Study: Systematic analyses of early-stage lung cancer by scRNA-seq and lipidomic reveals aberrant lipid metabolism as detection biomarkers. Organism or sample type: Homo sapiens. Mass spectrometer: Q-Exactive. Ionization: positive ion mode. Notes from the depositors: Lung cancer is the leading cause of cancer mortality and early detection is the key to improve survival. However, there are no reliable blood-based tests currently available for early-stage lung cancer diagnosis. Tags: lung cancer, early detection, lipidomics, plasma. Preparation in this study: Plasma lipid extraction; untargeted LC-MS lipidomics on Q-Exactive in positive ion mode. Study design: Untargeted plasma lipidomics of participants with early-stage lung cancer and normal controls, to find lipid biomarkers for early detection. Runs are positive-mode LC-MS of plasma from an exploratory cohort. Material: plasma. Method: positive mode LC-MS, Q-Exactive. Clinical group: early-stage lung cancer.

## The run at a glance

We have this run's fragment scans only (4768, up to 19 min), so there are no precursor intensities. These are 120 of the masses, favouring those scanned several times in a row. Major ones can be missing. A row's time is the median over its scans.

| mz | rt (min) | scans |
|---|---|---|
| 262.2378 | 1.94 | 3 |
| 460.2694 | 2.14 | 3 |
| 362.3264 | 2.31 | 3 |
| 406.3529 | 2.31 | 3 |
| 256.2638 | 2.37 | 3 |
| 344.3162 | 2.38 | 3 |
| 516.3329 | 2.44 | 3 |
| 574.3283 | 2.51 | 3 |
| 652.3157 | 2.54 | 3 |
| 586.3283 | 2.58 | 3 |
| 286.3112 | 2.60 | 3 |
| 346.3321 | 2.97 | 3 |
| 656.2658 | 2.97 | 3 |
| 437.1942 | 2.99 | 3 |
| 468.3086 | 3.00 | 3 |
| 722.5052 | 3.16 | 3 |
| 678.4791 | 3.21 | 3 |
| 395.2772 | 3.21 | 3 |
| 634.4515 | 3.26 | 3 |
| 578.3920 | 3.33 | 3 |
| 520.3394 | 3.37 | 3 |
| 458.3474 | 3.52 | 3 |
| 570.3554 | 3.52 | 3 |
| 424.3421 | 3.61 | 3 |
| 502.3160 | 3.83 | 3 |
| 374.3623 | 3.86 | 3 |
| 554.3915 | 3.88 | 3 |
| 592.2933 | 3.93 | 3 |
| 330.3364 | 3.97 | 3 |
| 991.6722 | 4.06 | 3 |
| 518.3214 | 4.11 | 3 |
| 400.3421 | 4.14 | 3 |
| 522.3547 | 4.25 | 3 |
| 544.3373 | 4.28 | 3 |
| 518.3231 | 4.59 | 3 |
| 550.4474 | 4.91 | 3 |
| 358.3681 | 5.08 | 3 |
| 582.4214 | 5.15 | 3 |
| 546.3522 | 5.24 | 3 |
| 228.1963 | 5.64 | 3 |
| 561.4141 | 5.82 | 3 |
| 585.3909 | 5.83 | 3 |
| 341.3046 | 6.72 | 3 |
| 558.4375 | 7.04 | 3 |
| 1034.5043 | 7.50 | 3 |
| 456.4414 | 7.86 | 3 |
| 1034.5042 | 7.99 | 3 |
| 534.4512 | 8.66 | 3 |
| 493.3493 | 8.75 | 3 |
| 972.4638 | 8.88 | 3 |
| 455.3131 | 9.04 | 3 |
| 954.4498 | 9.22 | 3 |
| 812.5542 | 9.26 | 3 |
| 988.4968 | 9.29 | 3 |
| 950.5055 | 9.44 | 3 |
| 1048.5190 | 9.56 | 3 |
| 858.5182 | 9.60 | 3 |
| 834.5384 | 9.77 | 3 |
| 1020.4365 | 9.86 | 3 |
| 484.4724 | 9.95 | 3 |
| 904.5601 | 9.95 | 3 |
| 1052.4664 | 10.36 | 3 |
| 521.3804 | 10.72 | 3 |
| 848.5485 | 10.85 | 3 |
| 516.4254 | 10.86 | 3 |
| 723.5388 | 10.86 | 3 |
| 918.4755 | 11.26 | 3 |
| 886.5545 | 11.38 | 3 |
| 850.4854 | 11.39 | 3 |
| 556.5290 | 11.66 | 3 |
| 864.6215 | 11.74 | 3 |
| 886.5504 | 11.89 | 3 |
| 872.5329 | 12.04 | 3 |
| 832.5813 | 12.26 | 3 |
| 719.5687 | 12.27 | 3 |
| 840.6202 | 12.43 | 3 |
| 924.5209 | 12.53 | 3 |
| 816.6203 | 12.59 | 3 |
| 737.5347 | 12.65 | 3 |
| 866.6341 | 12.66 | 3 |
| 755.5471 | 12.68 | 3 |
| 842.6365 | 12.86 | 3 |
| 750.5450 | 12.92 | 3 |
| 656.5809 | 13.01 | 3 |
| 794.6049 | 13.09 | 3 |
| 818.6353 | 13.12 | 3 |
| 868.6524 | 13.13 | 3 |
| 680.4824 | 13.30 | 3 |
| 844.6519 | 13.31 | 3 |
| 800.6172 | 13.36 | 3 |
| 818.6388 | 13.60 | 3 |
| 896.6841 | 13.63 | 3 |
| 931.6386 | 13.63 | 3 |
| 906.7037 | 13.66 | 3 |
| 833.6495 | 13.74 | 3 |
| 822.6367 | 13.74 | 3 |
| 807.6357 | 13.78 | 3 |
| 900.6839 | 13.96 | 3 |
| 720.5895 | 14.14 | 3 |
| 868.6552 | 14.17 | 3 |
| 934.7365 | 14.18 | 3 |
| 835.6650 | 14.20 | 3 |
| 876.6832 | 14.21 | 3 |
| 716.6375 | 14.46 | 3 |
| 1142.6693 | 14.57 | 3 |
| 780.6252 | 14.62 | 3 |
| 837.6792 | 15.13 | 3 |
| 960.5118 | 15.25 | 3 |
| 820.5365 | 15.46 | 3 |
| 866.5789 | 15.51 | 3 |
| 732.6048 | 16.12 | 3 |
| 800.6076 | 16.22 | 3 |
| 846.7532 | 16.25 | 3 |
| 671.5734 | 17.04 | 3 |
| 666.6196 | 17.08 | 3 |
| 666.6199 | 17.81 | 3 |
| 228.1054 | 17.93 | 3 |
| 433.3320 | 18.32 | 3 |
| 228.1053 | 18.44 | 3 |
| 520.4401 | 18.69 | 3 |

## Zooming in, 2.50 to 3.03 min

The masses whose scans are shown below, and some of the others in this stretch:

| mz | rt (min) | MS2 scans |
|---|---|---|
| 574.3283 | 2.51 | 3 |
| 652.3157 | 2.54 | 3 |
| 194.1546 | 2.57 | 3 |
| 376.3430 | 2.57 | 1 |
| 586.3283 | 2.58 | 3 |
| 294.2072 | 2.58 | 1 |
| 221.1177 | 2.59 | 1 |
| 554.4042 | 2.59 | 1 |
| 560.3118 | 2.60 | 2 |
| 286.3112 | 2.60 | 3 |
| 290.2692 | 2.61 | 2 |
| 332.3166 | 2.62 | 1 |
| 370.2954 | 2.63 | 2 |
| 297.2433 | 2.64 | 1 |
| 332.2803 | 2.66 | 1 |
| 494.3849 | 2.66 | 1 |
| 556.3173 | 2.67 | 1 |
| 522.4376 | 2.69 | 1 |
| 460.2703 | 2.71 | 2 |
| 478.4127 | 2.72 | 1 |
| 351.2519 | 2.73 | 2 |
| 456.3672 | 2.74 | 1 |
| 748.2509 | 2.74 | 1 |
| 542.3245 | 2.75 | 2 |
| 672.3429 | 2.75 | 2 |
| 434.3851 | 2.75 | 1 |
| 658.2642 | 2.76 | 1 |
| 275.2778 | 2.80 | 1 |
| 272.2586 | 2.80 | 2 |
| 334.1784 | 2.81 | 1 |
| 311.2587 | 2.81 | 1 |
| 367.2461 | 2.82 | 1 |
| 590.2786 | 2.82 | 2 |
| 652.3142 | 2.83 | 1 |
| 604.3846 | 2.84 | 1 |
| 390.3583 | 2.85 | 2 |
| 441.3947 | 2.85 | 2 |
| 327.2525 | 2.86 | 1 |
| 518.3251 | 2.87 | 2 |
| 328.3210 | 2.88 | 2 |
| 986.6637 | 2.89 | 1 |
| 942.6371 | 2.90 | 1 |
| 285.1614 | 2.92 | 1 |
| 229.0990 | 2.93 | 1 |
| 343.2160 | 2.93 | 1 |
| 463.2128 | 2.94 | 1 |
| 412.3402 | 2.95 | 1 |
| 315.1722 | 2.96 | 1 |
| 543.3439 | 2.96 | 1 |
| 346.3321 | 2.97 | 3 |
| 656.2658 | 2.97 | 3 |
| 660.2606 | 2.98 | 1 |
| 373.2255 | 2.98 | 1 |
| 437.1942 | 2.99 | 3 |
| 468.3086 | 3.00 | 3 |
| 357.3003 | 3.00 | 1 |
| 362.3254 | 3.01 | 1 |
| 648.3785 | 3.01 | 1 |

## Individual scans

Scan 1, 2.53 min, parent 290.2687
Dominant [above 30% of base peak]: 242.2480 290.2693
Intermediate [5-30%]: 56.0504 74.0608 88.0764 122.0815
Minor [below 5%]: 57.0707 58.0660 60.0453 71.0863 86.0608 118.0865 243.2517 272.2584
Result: Likely formula C16H35NO3 ([M+H]+, ion C16H36NO3+). Class: Organonitrogen compounds.
Ranked candidates for C16H35NO3 [M+H]+:
- N,N-bis(2-hydroxyethyl)dodecan-1-amine oxide, CCCCCCCCCCCC[N+]([O-])(CCO)CCO: 0.49
- something else: 0.51

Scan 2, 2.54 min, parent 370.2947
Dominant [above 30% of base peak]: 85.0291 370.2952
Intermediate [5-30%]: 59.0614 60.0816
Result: acylcarnitine; CAR 14:1; C21H39NO4; [M+H]+. Double-bond position and branching are not determined.

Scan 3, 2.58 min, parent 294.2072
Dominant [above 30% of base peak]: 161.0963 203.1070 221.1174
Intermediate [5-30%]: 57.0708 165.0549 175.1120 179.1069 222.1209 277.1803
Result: Ion formula C17H28NO3+; adduct and structure open. Class: Benzene and substituted derivatives.

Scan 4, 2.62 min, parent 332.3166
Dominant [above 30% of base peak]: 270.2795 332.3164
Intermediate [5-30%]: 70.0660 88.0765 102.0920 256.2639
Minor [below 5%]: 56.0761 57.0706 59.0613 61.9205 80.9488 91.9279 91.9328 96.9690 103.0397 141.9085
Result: Ion formula C19H42NO3+; adduct and structure open.

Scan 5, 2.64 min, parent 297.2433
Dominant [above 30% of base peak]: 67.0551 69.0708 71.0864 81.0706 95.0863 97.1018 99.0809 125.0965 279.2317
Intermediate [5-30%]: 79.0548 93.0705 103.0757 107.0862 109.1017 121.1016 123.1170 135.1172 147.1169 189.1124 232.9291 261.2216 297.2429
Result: Ion formula C18H33O3+; adduct and structure open.

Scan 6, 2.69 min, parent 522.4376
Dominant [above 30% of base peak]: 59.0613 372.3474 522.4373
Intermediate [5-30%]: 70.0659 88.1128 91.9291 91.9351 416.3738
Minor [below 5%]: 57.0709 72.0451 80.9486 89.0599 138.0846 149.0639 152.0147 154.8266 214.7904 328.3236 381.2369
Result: By mass alone: 88.1128 C5H14N+, 72.0451 C3H6NO+, 70.0659 C4H8N+, 59.0613 C2H7N2+, 57.0709 C4H9+.

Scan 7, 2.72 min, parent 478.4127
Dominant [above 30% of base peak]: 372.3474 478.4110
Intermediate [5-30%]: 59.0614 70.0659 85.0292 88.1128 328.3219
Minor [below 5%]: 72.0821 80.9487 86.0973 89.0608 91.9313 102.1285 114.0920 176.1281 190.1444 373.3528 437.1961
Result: By mass alone: 88.1128 C5H14N+, 85.0292 C4H5O2+, 70.0659 C4H8N+, 59.0614 C2H7N2+. Often a marker: 70.0659 (proline immonium); isomers are possible. Candidate ion formulas, none certain: C26H56NO6+ 0.18.

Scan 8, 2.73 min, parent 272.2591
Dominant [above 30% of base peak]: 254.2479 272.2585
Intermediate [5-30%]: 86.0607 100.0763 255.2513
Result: Likely formula C16H33NO2 ([M+H]+, ion C16H34NO2+).
Ranked candidates for C16H33NO2 [M+H]+:
- CCCCCCCCCCCCN1CCOC(O)C1 (in silico): 0.11
- something else: 0.89

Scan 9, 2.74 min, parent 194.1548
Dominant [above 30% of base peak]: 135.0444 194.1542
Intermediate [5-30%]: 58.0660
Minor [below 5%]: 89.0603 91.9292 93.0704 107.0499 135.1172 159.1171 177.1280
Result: Likely formula C12H19NO ([M+H]+, ion C12H20NO+).

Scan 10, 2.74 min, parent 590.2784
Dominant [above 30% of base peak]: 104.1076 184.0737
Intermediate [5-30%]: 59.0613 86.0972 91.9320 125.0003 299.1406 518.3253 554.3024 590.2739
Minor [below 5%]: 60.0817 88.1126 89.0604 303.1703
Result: By mass alone: 104.1076 C5H14NO+, 86.0972 C5H12N+, 59.0613 C2H7N2+. Often a marker: 104.1076 (choline); isomers are possible. Candidate ion formulas, none certain: C32H45KN3O3S+ 0.52. Top candidate: [M+K]+ of C32H45N3O3S.

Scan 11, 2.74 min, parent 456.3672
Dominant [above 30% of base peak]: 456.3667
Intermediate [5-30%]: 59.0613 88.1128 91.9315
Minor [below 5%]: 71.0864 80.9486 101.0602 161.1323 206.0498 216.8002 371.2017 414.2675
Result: By mass alone: 88.1128 C5H14N+, 71.0864 C5H11+, 59.0613 C2H7N2+.

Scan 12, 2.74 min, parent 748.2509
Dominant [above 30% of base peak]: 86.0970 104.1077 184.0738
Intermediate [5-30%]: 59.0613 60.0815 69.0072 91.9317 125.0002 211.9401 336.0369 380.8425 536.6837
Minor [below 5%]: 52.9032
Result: By mass alone: 104.1077 C5H14NO+, 86.0970 C5H12N+, 60.0815 C3H10N+, 59.0613 C2H7N2+. Often a marker: 104.1077 (choline); isomers are possible.

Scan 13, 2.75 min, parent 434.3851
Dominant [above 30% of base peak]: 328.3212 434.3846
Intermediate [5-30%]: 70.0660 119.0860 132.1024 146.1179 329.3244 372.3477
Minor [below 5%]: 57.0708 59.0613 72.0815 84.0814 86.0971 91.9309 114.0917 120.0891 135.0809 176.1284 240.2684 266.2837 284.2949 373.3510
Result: Tentative composition C24H52NO5+.
Ranked candidates for C24H51NO5 [M+H]+:
- CCCCCCCCCCCCCCN(CCOCCO)CCOCCOCCO (in silico): 0.22
- something else: 0.78

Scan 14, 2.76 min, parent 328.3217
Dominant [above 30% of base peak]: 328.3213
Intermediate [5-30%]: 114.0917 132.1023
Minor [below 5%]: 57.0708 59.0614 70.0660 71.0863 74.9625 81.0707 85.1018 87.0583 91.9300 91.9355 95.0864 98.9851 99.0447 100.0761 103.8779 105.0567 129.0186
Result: Tentative composition C20H42NO2+.

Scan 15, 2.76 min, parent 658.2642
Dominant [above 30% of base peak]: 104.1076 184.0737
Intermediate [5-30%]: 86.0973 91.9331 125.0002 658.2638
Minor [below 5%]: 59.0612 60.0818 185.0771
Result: By mass alone: 104.1076 C5H14NO+, 86.0973 C5H12N+. Often a marker: 104.1076 (choline); isomers are possible.

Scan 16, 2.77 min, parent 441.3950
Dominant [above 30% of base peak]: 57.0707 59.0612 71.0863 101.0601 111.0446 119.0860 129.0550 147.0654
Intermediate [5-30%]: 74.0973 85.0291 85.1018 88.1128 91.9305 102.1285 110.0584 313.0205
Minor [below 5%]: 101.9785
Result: Likely formula C27H52O4 ([M+H]+, ion C27H53O4+).
Ranked candidates for C27H52O4 [M+H]+:
- CCCCCCCCCCCCCOC(=O)CCCCC(=O)OCCCCCCCC (in silico): 0.14
- something else: 0.86

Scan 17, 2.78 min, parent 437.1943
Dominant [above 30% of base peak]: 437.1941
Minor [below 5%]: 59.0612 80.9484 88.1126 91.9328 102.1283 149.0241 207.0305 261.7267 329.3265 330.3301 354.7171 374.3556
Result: Tentative composition C24H30NaO6+. This scan alone may not settle the call.

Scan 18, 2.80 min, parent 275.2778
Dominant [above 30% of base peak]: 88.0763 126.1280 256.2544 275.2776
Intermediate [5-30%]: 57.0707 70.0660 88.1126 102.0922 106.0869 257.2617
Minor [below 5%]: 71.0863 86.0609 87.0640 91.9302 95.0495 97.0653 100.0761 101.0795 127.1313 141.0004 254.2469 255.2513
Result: By mass alone: 71.0863 C5H11+, 70.0660 C4H8N+, 57.0707 C4H9+. Often a marker: 70.0660 (proline immonium); isomers are possible.

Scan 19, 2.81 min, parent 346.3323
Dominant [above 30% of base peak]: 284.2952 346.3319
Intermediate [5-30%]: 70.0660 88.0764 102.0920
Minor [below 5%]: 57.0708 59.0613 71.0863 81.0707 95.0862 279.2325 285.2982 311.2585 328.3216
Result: [M+H]+ of C20H43NO3; a weak lead is 2-[2-(2-hydroxyethoxy)ethyl-tetradecylamino]ethanol, CCCCCCCCCCCCCCN(CCO)CCOCCO or something close to it.

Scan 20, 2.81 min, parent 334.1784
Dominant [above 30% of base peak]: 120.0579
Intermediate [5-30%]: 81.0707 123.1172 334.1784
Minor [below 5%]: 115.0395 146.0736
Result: Likely formula C16H28ClNO4 ([M+H]+, ion C16H29ClNO4+).
Ranked candidates for C16H28ClNO4 [M+H]+:
- CC1(C)CC(OC(=O)CCCC(=O)O)CC(C)(C)N1CCCl (in silico): 0.14
- something else: 0.86

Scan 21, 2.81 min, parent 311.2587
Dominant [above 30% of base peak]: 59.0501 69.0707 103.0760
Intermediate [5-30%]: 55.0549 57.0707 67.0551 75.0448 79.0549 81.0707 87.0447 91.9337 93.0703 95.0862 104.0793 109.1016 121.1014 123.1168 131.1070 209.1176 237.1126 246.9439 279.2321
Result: Ion formula C19H35O3+; adduct and structure open.

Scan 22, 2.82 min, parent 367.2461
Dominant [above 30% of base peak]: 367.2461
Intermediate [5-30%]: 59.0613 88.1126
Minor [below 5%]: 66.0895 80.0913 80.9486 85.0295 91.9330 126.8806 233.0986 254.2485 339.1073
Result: Ion formula C19H36NaO5+; adduct and structure open. This ion alone may not settle the call.

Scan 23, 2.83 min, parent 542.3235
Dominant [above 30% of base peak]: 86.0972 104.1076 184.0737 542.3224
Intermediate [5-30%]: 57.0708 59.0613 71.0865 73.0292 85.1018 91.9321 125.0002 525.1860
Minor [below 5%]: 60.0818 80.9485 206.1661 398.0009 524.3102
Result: LPC 20:5, C28H48NO7P, [M+H]+; lysophosphatidylcholine by its class-specific fragments.

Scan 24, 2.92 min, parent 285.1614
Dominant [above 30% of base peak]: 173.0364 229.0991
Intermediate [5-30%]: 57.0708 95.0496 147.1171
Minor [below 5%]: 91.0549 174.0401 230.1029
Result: Likely formula C15H25O3P ([M+H]+, ion C15H26O3P+). Class: Benzene and substituted derivatives.
Ranked candidates for C15H25O3P [M+H]+:
- (2,4-ditert-butylphenoxy)-methylphosphinic acid, CC(C)(C)c1ccc(OP(C)(=O)O)c(C(C)(C)C)c1: 0.32
- (2,4-ditert-butylphenyl) methyl hydrogen phosphite, COP(O)Oc1ccc(C(C)(C)C)cc1C(C)(C)C: 0.18
- something else: 0.50

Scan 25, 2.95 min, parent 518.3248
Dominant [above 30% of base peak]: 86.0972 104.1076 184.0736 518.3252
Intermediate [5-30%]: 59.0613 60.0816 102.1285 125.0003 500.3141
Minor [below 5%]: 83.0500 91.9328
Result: Fragments are those of a lysophosphatidylcholine. Mass fits LPC 18:3, C26H48NO7P, as [M+H]+.

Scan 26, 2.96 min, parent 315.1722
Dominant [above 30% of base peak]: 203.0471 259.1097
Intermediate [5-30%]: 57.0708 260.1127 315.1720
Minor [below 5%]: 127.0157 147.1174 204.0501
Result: Likely formula C16H27O4P ([M+H]+, ion C16H28O4P+). Class: Organic phosphoric acids and derivatives.
Ranked candidates for C16H27O4P [M+H]+:
- COP(=O)(OC)Oc1ccc(C(C)(C)C)cc1C(C)(C)C (in silico): 0.19
- something else: 0.81

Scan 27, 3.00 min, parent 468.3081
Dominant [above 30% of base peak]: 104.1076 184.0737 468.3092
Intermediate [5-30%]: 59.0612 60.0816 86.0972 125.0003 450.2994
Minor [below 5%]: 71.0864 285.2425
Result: LPC 14:0, C22H46NO7P, [M+H]+; lysophosphatidylcholine by its class-specific fragments. The spectrum gives chain length, not branching or attachment site.

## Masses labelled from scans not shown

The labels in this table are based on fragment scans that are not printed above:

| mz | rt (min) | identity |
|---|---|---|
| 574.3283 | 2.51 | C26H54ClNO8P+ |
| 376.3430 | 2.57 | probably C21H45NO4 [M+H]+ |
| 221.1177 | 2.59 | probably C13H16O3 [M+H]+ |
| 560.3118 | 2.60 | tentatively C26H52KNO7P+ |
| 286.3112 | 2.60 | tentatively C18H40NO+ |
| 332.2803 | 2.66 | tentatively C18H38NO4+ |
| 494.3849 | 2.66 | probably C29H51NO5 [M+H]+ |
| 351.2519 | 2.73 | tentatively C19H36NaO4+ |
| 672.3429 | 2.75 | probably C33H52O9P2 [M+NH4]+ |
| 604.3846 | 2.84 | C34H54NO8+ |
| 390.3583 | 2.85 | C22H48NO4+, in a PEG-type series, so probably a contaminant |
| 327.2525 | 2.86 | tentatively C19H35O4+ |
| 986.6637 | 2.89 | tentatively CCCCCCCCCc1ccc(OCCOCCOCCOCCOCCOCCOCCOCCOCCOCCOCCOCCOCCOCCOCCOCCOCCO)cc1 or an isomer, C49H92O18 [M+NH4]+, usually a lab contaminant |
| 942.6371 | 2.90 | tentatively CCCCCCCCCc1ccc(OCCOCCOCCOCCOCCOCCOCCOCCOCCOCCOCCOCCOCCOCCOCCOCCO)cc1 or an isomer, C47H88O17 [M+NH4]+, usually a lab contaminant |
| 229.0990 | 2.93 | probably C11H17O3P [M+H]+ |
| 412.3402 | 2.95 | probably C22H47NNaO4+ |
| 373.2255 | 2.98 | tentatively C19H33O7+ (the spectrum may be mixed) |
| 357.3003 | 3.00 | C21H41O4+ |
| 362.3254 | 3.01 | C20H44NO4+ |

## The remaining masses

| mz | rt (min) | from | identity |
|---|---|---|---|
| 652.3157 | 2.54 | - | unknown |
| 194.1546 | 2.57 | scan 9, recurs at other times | probably C12H19NO [M+H]+ (perhaps background, or a peak's tail) |
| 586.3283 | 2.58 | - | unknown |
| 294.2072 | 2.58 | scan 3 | C17H28NO3+ |
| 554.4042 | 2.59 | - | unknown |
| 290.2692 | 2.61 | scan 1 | probably C16H35NO3 [M+H]+, in a PEG-type series, so probably a contaminant |
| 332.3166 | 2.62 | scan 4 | C19H42NO3+ |
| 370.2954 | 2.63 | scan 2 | CAR 14:1, C21H39NO4 [M+H]+ |
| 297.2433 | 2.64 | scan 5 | C18H33O3+ |
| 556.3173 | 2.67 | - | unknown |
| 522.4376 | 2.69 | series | probably a PEG-type polymer or detergent, in a series 44.026 Da apart in neutral mass |
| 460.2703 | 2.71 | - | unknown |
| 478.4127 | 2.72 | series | probably a PEG-type polymer or detergent, in a series 44.026 Da apart in neutral mass |
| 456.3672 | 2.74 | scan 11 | unknown |
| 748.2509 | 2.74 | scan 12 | unknown |
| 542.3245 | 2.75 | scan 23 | LPC 20:5, C28H48NO7P [M+H]+ |
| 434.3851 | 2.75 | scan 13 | tentatively C24H52NO5+, in a PEG-type series, so probably a contaminant |
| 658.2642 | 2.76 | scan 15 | unknown |
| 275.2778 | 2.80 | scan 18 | unknown |
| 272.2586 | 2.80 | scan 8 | probably C16H33NO2 [M+H]+ |
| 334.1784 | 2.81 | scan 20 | probably C16H28ClNO4 [M+H]+ |
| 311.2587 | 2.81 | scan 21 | C19H35O3+ |
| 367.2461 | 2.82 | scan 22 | probably C19H36NaO5+ |
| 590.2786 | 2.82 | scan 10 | unknown |
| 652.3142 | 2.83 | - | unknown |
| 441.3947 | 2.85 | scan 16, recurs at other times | probably C27H52O4 [M+H]+ (perhaps background, or a peak's tail) |
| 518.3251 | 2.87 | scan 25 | LPC 18:3, C26H48NO7P [M+H]+ |
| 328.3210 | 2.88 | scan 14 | tentatively C20H42NO2+ |
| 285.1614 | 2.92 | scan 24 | probably C15H25O3P [M+H]+ |
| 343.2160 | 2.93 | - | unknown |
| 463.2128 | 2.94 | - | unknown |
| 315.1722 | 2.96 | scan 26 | probably C16H27O4P [M+H]+ |
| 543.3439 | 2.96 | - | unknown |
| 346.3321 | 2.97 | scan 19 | tentatively 2-[2-(2-hydroxyethoxy)ethyl-tetradecylamino]ethanol or an isomer, C20H43NO3 [M+H]+, usually a lab contaminant |
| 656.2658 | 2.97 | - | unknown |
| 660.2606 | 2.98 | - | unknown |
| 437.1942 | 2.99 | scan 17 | tentatively C24H30NaO6+ |
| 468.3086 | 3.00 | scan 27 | LPC 14:0, C22H46NO7P [M+H]+ |
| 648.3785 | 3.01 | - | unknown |